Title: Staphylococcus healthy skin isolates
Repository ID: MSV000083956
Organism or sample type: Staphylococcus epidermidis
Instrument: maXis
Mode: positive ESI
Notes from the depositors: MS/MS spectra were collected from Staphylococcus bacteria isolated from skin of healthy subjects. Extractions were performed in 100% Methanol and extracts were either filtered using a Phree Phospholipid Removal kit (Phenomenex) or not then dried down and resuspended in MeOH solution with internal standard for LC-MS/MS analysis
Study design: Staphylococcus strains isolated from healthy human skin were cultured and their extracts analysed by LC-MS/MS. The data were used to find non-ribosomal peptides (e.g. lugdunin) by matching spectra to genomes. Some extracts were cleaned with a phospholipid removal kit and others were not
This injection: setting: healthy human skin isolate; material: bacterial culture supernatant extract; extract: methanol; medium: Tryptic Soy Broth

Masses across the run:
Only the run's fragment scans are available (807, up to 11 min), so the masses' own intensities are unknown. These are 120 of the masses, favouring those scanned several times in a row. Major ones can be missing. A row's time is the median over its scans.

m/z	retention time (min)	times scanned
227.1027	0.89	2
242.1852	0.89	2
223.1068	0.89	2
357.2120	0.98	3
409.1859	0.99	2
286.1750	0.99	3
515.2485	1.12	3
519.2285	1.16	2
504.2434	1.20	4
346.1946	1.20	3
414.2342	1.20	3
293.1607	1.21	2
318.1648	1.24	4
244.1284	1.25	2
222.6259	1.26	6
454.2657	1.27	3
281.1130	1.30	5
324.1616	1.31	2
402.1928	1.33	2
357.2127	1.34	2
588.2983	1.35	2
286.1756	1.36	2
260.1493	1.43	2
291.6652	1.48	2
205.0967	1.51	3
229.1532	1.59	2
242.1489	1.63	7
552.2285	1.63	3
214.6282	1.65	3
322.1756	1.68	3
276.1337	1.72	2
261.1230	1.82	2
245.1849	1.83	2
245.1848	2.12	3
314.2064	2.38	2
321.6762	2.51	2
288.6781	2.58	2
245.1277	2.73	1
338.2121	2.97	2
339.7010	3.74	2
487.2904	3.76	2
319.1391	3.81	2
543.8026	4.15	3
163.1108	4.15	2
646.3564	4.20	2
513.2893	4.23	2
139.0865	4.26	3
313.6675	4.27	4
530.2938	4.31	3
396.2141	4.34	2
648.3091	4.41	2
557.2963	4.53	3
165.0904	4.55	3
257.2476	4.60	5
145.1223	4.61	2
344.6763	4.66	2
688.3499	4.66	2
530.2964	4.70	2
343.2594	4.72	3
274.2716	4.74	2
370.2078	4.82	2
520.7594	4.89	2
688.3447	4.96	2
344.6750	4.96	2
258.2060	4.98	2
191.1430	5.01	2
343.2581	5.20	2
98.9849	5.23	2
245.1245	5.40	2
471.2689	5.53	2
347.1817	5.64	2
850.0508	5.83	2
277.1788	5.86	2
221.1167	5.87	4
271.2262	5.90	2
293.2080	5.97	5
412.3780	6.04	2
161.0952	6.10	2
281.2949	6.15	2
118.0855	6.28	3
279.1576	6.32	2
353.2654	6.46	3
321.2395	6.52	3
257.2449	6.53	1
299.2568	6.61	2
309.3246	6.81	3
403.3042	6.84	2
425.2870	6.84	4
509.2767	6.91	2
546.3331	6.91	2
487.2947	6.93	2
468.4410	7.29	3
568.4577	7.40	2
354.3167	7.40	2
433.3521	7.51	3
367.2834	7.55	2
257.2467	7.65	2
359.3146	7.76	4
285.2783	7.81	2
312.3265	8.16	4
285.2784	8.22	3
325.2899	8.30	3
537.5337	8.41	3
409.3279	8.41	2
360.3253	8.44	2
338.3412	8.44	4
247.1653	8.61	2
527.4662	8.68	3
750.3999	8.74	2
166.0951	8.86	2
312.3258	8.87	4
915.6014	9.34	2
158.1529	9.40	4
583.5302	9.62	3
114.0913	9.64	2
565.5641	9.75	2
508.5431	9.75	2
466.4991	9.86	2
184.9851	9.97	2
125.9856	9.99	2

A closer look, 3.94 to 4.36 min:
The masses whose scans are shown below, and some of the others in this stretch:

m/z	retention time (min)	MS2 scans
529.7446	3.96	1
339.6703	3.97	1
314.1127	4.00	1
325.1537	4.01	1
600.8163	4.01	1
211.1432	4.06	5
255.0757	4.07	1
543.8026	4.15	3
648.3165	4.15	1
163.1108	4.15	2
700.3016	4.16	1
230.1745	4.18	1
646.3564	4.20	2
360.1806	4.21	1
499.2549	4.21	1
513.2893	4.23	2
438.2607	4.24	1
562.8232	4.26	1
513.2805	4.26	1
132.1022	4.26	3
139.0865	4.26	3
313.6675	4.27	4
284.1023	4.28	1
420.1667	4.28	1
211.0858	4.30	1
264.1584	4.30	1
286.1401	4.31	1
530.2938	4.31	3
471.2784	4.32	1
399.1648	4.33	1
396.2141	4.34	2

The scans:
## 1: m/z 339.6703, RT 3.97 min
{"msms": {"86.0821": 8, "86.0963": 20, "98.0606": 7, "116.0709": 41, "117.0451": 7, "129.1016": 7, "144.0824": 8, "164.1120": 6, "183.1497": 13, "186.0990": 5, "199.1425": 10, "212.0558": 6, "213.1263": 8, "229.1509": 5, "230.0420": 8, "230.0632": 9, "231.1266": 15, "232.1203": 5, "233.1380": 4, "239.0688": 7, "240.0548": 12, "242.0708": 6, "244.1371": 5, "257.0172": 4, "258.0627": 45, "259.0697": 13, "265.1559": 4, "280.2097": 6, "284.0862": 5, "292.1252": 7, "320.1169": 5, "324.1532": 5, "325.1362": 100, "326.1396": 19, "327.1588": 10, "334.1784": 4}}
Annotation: By mass alone: 116.0709 C5H10NO2+, 86.0963 C5H12N+. Possible markers: 86.0963 (leucine or isoleucine immonium).

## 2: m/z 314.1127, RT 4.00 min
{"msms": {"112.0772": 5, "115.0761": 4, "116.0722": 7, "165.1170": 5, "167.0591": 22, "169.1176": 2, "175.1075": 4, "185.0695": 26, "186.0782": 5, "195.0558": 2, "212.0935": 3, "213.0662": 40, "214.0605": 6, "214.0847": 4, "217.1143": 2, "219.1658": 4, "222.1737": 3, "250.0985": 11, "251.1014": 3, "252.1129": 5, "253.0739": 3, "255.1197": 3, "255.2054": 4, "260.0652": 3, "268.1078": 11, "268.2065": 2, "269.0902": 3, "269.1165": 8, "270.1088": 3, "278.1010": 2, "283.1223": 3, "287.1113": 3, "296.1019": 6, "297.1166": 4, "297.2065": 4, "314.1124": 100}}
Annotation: Likely formula C16H15N3O4 ([M+H]+, ion C16H16N3O4+). (p = 0.80).
Assigned peaks: 112.0772 = C6H10NO+; 115.0761 = C6H11O2+; 116.0722 = C5H10NO2+; 167.0591 = C11H7N2+; 185.0695 = C11H9N2O+; 195.0558 = C12H7N2O+; 213.0662 = C12H9N2O2+; 214.0605 = C11H8N3O2+; 214.0847 = C13H12NO2+; 250.0985 = C15H12N3O+ loss of CH2O2 + H2O; 252.1129 = C15H14N3O+ loss of CH2O3; 260.0652 = C12H10N3O4+ loss of C4H6; 268.1078 = C15H14N3O2+ loss of CH2O2; 269.0902 = C15H13N2O3+ loss of CH3NO; 296.1019 = C16H14N3O3+ loss of H2O; 314.1124 = precursor

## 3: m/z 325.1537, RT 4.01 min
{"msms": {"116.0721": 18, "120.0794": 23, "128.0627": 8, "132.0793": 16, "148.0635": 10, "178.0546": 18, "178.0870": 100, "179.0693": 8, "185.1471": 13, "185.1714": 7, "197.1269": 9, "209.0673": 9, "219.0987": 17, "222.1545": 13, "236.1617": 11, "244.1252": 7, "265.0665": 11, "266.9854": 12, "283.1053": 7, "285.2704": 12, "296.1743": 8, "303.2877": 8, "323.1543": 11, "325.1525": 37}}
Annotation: Likely formula C19H20N2O3 ([M+H]+, ion C19H21N2O3+). (p = 0.70).
Assigned peaks: 116.0721 = C5H10NO2+; 120.0794 = C8H10N+; 132.0793 = C9H10N+; 178.0870 = C10H12NO2+; 179.0693 = C10H11O3+; 219.0987 = C13H15O3+; 283.1053 = C16H15N2O3+ loss of C3H6; 325.1525 = precursor

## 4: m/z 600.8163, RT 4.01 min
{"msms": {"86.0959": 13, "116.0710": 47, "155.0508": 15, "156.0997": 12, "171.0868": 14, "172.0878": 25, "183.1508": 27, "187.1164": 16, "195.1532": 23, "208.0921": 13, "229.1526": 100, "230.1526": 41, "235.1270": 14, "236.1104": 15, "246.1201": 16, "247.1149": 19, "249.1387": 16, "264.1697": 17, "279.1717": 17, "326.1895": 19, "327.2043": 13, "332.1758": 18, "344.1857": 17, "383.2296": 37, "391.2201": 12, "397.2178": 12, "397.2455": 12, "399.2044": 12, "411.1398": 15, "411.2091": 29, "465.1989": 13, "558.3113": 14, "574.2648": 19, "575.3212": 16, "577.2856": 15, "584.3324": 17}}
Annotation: By mass alone: 116.0710 C5H10NO2+, 86.0959 C5H12N+.

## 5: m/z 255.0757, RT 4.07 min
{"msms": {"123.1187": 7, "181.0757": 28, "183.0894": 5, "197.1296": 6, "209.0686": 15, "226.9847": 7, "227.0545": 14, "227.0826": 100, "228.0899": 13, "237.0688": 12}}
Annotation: Formula candidates: C14H11N2O3+ 0.91. If right, neutral C14H10N2O3, [M+H]+. Assuming C14H11N2O3+: peaks explained: 227.0826 C13H11N2O2+, 209.0686 C13H9N2O+, 183.0894 C12H11N2+, 181.0757 C12H9N2+. Mass differences fit CO to 227.0826, CH2O2 to 209.0686, C2H2O3 to 181.0757.

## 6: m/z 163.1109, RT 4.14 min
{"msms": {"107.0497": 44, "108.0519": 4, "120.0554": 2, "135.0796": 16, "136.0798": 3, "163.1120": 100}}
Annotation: Composition C11H15O+; not identified further. (p = 1.00).
Assigned peaks: 107.0497 = C7H7O+ loss of C4H8; 135.0796 = C9H11O+ loss of C2H4; 163.1120 = precursor
Possible structures for C11H16O2 [M+H-H2O]+ (probability): 1-(4-ethoxyphenyl)propan-1-ol, CCOc1ccc(C(O)CC)cc1 18%; other 82%

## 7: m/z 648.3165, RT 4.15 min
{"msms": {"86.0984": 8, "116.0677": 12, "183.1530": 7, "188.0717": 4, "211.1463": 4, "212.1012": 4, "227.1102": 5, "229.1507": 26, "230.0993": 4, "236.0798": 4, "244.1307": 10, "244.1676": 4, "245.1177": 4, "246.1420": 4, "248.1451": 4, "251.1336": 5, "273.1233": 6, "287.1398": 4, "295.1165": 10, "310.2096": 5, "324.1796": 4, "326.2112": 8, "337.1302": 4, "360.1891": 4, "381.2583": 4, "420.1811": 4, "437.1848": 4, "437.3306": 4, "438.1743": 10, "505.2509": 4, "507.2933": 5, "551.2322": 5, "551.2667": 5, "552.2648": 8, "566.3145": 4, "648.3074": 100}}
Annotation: Best ion formula, uncertain: C31H43N7NaO7+. This ion alone may not settle the call. (p = 0.72).
Assigned peaks: 188.0717 = C11H10NO2+; 229.1507 = C9H22N2NaO3+; 437.3306 = C27H41N4O+; 648.3074 = precursor

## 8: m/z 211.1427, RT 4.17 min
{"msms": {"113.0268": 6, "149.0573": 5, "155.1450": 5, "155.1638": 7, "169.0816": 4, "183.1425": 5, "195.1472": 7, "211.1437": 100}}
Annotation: Best ion formula, uncertain: C11H19N2O2+. A better scan would help confirm this.

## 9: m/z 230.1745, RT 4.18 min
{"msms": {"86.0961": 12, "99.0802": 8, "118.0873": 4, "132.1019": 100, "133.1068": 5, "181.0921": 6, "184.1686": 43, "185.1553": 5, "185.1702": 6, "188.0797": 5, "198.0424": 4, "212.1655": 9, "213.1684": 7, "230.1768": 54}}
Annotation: Likely formula C12H23NO3 ([M+H]+, ion C12H24NO3+). (p = 0.95). Class: Carboxylic acids and derivatives.
Assigned peaks: 86.0961 = C5H12N+; 99.0802 = C6H11O+; 118.0873 = C5H12NO2+; 132.1019 = C6H14NO2+ loss of C6H10O; 184.1686 = C11H22NO+ loss of CH2O2; 185.1553 = C11H21O2+ loss of CH3NO; 212.1655 = C12H22NO2+ loss of H2O; 230.1768 = precursor

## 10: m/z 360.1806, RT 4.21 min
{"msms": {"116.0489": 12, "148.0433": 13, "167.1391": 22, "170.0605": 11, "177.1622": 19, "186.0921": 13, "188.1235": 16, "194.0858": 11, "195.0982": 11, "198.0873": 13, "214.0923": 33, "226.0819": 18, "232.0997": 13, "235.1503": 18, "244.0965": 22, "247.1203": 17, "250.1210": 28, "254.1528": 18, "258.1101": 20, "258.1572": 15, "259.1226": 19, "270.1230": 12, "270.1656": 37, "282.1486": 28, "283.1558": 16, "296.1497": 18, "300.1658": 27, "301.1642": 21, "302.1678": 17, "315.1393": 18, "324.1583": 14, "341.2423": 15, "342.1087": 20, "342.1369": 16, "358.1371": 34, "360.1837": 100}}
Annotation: Best ion formula, uncertain: C20H26NO5+. A better scan would help confirm this.

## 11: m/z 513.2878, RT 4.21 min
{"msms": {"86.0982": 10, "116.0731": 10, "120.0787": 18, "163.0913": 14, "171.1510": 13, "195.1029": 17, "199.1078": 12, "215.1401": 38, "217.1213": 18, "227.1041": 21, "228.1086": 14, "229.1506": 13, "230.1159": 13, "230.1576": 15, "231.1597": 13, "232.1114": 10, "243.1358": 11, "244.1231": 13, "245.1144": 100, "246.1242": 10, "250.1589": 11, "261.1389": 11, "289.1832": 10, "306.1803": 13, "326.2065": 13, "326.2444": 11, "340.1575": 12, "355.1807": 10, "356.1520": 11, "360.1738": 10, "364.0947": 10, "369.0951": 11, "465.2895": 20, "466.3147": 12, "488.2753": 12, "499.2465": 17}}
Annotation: Mass differences fit CH4S to 465.2895. By mass alone: 171.1510 C9H19N2O+.

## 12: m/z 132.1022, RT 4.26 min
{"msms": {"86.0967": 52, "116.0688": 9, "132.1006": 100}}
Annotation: Likely formula C6H13NO2 ([M+H]+, ion C6H14NO2+). A better scan would help confirm this. (p = 0.85).
Assigned peaks: 86.0967 = C5H12N+ loss of CH2O2; 116.0688 = C5H10NO2+ loss of CH4; 132.1006 = precursor
Possible structures for C6H13NO2 [M+H]+ (probability): Isoleucine, CCC(C)C(N)C(=O)O 24%; Leucine, CC(C)CC(N)C(=O)O 4%; other 72%

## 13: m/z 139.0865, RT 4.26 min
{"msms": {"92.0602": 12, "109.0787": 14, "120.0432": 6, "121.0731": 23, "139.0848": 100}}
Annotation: Composition C7H11N2O+; not identified further. A better scan would help confirm this.

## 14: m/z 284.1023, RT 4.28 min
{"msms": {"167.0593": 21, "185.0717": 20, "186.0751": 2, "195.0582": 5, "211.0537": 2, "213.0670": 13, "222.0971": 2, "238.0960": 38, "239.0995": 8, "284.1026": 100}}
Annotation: Likely formula C15H13N3O3 ([M+H]+, ion C15H14N3O3+). (p = 0.73).
Assigned peaks: 167.0593 = C11H7N2+; 185.0717 = C11H9N2O+ loss of C4H5NO2; 213.0670 = C12H9N2O2+ loss of C3H5NO; 238.0960 = C14H12N3O+ loss of CH2O2; 284.1026 = precursor

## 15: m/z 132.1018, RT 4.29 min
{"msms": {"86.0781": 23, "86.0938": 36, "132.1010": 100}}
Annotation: Composition C6H14NO2+; not identified further. A better scan would help confirm this.

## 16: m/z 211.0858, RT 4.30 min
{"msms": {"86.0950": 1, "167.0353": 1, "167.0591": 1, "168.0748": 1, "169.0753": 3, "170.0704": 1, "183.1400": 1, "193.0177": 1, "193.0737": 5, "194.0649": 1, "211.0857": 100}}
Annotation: [M+H]+ of C13H10N2O; best candidate, uncertain: 1-acetyl beta carboline, CC(=O)c1nccc2c1[nH]c1ccccc12. (p = 0.70).
Assigned peaks: 167.0591 = C11H7N2+ loss of C2H4O; 169.0753 = C11H9N2+ loss of C2H2O; 193.0737 = C13H9N2+ loss of H2O; 211.0857 = precursor
Possible structures for C13H10N2O [M+H]+ (probability): 1-acetyl beta carboline, CC(=O)c1nccc2c1[nH]c1ccccc12 70%; 1-(3H-benzo[e]benzimidazol-2-yl)ethanone, CC(=O)c1nc2c(ccc3ccccc32)[nH]1 5%; other 25%

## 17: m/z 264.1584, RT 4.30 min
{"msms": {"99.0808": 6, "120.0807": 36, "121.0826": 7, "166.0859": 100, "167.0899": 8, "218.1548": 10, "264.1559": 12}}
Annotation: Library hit: Phe-C6:0; C15H21NO3; [M+H]+; CCCCCC(=O)NC(Cc1ccccc1)C(=O)O.
Assigned peaks: 99.0808 = C6H11O+; 120.0807 = C8H10N+ phenylalanine immonium; 166.0859 = C9H12NO2+ loss of C6H10O; 218.1548 = C14H20NO+ loss of CH2O2; 264.1559 = precursor

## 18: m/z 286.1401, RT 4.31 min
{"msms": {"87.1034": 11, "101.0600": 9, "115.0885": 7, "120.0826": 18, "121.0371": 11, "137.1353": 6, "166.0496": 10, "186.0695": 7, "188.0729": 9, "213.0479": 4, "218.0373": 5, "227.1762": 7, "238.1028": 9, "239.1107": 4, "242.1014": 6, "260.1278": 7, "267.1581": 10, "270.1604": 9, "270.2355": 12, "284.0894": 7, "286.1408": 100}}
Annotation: Elutes with scan 17, and together they fit one molecule, C15H21NO3, as [M+H]+ there and [M+Na]+ here. Without that clue: Best ion formula, uncertain: C12H20N3O5+. A better scan would help confirm this.

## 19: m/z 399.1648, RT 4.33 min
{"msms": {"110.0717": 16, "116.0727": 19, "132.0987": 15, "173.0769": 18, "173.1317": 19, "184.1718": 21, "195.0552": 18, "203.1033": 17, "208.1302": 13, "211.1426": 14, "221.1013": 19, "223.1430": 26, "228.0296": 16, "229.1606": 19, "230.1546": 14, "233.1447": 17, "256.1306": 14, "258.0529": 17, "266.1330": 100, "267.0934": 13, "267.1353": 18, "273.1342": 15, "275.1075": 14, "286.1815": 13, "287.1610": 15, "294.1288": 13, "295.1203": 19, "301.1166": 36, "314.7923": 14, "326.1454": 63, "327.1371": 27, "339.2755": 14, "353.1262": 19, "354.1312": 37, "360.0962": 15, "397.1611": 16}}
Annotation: Likely formula C20H22N4O5 ([M+H]+, ion C20H23N4O5+). A better scan would help confirm this. (p = 0.88).
Assigned peaks: 110.0717 = C5H8N3+; 173.1317 = C13H17+; 195.0552 = C12H7N2O+; 203.1033 = C8H15N2O4+; 221.1013 = C10H13N4O2+; 223.1430 = C12H19N2O2+; 229.1606 = C16H21O+; 230.1546 = C15H20NO+; 267.0934 = C19H11N2+; 273.1342 = C14H17N4O2+; 287.1610 = C18H23O3+; 295.1203 = C16H15N4O2+; 301.1166 = C16H17N2O4+ loss of C4H6N2O; 327.1371 = C18H19N2O4+ loss of C2H4N2O; 353.1262 = C18H17N4O4+ loss of C2H6O
Possible structures for C20H22N4O5 [M+H]+ (probability): CC(C)C(NC(=O)c1cc2c(cn1)[nH]c1ccccc12)C(=O)NC(CO)C(=O)O (in silico) 18%; other 82%

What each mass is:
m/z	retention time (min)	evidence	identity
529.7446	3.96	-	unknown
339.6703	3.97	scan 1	unknown
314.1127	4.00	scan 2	probably C16H15N3O4 [M+H]+
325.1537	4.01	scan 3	probably C19H20N2O3 [M+H]+
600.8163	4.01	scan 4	unknown
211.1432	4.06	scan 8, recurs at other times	tentatively C11H19N2O2+ (perhaps background, or a peak's tail)
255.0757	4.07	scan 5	unknown
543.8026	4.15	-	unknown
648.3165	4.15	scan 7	tentatively C31H43N7NaO7+
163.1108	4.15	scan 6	C11H15O+
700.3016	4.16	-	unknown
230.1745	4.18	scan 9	probably C12H23NO3 [M+H]+
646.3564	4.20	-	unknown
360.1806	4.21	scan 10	tentatively C20H26NO5+
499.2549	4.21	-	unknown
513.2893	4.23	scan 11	unknown
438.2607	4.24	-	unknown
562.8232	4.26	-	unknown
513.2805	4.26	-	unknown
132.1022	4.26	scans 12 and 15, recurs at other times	probably C6H13NO2 [M+H]+ (perhaps background, or a peak's tail)
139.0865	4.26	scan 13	probably C7H11N2O+
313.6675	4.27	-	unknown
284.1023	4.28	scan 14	probably C15H13N3O3 [M+H]+
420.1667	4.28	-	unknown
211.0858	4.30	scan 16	tentatively 1-acetyl beta carboline, C13H10N2O [M+H]+
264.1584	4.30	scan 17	putatively Phe-C6:0, C15H21NO3 [M+H]+
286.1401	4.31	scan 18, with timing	tentatively C12H20N3O5+, though it may just be [M+Na]+ of the molecule that gives 264.1584 (putatively Phe-C6:0)
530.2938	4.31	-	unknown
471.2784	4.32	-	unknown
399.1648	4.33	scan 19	probably C20H22N4O5 [M+H]+
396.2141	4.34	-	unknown